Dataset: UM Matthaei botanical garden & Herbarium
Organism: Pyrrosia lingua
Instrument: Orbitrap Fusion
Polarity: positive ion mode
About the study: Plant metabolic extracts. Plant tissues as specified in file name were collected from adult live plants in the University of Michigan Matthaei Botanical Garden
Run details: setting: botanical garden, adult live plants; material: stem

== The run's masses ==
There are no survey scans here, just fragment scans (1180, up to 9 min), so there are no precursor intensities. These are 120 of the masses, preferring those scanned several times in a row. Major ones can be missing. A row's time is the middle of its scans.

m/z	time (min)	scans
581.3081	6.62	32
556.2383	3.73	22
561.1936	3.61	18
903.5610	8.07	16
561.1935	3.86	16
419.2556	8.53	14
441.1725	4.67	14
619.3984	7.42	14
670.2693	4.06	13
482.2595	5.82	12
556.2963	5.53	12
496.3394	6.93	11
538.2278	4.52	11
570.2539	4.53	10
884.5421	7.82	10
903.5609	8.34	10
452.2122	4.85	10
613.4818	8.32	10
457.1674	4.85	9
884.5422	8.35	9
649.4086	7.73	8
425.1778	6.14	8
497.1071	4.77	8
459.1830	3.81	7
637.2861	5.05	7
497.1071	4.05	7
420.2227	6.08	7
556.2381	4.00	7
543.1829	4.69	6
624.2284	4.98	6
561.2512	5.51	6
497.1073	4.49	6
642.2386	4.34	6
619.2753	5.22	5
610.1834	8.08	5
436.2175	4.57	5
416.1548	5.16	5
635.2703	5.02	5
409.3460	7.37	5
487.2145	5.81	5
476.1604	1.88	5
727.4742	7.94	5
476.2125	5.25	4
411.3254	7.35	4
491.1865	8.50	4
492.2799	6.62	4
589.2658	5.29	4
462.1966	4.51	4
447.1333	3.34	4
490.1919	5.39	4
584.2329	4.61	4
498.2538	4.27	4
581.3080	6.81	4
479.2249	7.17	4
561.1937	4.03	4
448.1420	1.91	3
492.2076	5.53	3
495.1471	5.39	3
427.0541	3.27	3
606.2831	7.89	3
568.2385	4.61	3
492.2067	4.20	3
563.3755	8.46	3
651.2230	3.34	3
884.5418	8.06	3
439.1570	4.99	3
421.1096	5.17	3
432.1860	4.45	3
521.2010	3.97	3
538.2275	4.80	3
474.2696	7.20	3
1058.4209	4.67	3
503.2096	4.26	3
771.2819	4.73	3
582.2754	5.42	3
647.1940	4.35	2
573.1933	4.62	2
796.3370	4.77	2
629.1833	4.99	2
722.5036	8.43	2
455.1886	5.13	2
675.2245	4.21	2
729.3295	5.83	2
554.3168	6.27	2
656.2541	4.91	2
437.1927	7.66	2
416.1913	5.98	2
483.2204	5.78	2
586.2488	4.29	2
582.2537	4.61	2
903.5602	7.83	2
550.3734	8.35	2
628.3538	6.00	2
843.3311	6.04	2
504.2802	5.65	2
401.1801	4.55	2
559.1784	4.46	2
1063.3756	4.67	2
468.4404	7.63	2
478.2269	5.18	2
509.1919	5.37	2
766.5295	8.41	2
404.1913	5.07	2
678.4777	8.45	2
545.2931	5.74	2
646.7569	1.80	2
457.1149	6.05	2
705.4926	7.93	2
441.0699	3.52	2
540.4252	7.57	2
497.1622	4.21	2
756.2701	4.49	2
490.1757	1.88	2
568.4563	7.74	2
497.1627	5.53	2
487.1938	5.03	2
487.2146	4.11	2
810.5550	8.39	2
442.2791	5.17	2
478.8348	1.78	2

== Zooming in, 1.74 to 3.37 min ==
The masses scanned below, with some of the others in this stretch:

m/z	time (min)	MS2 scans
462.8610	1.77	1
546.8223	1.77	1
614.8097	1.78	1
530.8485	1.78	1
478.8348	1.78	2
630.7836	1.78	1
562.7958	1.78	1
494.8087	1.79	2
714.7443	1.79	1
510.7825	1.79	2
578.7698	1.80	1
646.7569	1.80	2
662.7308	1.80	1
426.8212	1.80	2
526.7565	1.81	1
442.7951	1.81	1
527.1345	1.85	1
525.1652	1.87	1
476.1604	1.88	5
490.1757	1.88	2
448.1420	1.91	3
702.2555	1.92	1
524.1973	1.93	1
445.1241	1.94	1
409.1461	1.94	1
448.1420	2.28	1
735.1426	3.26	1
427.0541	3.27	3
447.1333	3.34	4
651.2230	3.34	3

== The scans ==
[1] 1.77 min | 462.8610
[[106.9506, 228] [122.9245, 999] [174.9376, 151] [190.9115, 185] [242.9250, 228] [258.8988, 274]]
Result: Reads as inorganic or metal-containing ion. Estimated probability 0.80.

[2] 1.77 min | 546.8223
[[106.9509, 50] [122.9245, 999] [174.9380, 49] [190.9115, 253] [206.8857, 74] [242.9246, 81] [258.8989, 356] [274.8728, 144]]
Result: Reads as inorganic or metal-containing ion. Estimated probability 0.80.

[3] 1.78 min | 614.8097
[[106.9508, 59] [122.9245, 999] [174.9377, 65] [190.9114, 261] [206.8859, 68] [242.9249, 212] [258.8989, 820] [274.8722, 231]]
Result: Reads as inorganic or metal-containing ion. Estimated probability 0.80.

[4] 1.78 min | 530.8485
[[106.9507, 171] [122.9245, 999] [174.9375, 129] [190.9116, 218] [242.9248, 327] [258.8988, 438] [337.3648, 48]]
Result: Reads as inorganic or metal-containing ion. Estimated probability 0.80.

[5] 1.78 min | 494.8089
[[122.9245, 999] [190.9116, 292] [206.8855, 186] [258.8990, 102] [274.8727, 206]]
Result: Reads as inorganic or metal-containing ion. Estimated probability 0.80.

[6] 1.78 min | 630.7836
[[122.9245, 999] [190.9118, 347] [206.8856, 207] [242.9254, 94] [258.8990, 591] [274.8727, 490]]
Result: Reads as inorganic or metal-containing ion. Estimated probability 0.80.

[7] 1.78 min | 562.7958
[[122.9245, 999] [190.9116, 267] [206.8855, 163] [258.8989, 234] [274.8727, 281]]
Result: Reads as inorganic or metal-containing ion. Estimated probability 0.80.

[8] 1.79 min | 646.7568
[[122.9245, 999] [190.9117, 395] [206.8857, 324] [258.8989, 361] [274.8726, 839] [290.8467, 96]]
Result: Reads as inorganic or metal-containing ion. Estimated probability 0.80.

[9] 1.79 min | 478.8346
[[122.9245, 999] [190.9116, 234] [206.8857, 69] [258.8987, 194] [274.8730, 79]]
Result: Reads as inorganic or metal-containing ion. Estimated probability 0.80.

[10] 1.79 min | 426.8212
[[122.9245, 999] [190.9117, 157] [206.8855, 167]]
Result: Reads as inorganic or metal-containing ion. Estimated probability 0.80.

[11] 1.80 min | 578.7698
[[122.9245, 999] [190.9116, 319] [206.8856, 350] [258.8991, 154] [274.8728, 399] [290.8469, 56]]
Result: Reads as inorganic or metal-containing ion. Estimated probability 0.80.

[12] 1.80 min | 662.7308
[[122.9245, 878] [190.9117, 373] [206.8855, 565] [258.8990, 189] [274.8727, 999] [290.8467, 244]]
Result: Reads as inorganic or metal-containing ion. Estimated probability 0.80.

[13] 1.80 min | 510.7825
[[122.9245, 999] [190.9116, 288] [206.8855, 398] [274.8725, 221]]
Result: Reads as inorganic or metal-containing ion. Estimated probability 0.80.

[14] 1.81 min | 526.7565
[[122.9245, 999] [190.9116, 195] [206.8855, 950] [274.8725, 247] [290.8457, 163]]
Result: Reads as inorganic or metal-containing ion. Estimated probability 0.80.

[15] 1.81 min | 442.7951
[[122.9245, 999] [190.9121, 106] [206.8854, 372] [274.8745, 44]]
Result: Reads as inorganic or metal-containing ion. Estimated probability 0.80.

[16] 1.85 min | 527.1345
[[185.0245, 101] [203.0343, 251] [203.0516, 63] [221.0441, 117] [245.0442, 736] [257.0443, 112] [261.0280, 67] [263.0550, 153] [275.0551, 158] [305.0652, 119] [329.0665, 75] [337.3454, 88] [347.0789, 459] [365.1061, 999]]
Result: Tentative composition C21H28NaO14+. A better scan would help confirm this. Estimated probability 0.76.
Fragment ions: 203.0343: C11H7O4+; 221.0441: C11H9O5+; 245.0442: C13H9O5+; 257.0443: C14H9O5+; 263.0550: C13H11O6+; 275.0551: C14H11O6+; 305.0652: C15H13O7+; 365.1061: C12H22NaO11+

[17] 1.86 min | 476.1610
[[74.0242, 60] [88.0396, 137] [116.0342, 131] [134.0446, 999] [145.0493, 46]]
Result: Ion formula C16H30NO15+; adduct and structure open. A better scan would help confirm this. Estimated probability 0.97.
Fragment ions: 145.0493: C6H9O4+

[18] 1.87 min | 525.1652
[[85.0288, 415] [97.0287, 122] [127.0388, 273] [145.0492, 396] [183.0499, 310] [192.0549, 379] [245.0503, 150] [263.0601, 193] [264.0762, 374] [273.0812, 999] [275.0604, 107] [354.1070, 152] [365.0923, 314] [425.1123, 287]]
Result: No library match. Ranked ion formulas (unconfirmed): C21H35O11P2+, score 0.14. Fragments with one fitting formula: 97.0287 C5H5O2+, 85.0288 C4H5O2+.

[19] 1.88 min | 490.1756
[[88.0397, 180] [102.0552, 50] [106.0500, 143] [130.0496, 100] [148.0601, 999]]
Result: Ion formula C17H32NO15+; adduct and structure open. Estimated probability 0.93. Likely class: Organooxygen compounds. A better scan would help confirm this.

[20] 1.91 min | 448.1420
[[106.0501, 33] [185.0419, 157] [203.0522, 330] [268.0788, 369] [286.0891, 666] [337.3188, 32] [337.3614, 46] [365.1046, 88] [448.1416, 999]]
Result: Ion C16H27NNaO12+, likely [M+Na]+ of C16H27NO12; structure open. Estimated probability 0.94. Likely class: Organooxygen compounds.
Fragment ions: 106.0501: C3H8NO3+; 185.0419: C6H10NaO5+; 203.0522: C6H12NaO6+; 268.0788: C10H15NNaO6+; 286.0891: C10H17NNaO7+; 365.1046: C12H22NaO11+ (loss of C4H5NO); 448.1416: C16H27NNaO12+ (precursor)

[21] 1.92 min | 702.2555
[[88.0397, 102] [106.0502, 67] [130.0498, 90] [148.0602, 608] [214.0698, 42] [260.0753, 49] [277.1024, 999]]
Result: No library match. No confident formula. Fragments with one fitting formula: 130.0498 C5H8NO3+, 106.0502 C3H8NO3+, 88.0397 C3H6NO2+.

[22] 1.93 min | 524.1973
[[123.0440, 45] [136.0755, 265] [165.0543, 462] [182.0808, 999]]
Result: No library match. Ranked ion formulas (unconfirmed): C21H34NO14+, score 0.83. The first would be C21H30O14 as [M+NH4]+. If C21H34NO14+: assigned product ions: 182.0808 C9H12NO3+, 165.0543 C9H9O3+, 123.0440 C7H7O2+.

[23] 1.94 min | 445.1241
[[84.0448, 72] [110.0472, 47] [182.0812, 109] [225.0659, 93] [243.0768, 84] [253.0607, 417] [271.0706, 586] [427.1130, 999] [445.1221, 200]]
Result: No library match. Ranked ion formulas (unconfirmed): C21H21N2O9+, score 0.90. The first would be C21H20N2O9 as [M+H]+. If C21H21N2O9+: assigned ions: 427.1130 C21H19N2O8+, 271.0706 C14H11N2O4+, 253.0607 C14H9N2O3+, 243.0768 C13H11N2O3+, 225.0659 C13H9N2O2+, 182.0812 C9H12NO3+, 84.0448 C4H6NO+. Mass differences fit H2O to 427.1130.

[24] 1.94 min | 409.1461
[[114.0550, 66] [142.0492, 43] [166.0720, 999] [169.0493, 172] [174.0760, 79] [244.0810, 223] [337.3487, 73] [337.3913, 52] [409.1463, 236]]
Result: Tentative composition C18H26NaO9+. A better scan would help confirm this. Much of the strong signal is not assigned to this ion.

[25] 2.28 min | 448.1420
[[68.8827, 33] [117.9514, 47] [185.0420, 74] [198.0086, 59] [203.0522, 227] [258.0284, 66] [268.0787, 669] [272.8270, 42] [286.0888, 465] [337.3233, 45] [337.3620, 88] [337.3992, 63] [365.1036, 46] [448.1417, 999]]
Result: Ion C16H27NNaO12+, likely [M+Na]+ of C16H27NO12; structure open. Estimated probability 0.93. Likely class: Organooxygen compounds.
Fragment ions: 185.0420: C6H10NaO5+; 203.0522: C6H12NaO6+; 268.0787: C10H15NNaO6+; 286.0888: C10H17NNaO7+; 448.1417: C16H27NNaO12+ (precursor)

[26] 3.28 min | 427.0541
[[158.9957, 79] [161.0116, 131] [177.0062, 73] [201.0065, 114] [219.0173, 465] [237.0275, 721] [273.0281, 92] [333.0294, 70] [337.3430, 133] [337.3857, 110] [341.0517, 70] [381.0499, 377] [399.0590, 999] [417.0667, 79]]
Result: Reads as metal adduct ion. Estimated probability 0.55.

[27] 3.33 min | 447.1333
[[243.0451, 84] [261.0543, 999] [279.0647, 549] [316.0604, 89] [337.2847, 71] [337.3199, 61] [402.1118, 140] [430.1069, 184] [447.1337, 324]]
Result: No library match. Ranked ion formulas (unconfirmed): C28H19N2O4+, score 0.46; C20H23N4O6S+, score 0.27. Mass differences fit NH3 to 430.1069, CH3NO to 402.1118.

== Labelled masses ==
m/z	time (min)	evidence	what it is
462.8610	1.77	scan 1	probably an inorganic or metal-containing ion
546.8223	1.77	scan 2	probably an inorganic or metal-containing ion
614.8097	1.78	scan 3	probably an inorganic or metal-containing ion
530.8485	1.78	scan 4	probably an inorganic or metal-containing ion
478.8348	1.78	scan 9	probably an inorganic or metal-containing ion
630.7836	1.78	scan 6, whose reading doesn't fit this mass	unknown
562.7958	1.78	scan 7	probably an inorganic or metal-containing ion
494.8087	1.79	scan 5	probably an inorganic or metal-containing ion
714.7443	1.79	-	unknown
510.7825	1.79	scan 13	probably an inorganic or metal-containing ion
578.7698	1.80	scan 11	probably an inorganic or metal-containing ion
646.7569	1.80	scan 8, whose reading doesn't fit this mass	unknown
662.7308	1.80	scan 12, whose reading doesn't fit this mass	unknown
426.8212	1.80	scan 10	probably an inorganic or metal-containing ion
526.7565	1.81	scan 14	probably an inorganic or metal-containing ion
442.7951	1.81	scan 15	probably an inorganic or metal-containing ion
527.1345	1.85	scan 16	tentatively C21H28NaO14+
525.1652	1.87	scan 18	unknown
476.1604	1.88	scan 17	probably C16H30NO15+
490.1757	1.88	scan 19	probably C17H32NO15+
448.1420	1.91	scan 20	probably C16H27NO12 [M+Na]+
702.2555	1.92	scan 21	unknown
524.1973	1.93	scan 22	unknown
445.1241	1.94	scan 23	unknown
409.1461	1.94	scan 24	tentatively C18H26NaO9+ (the spectrum may be mixed)
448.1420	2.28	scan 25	probably C16H27NO12 [M+Na]+
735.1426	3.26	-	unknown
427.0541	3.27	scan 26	probably a metal adduct ion
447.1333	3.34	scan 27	unknown
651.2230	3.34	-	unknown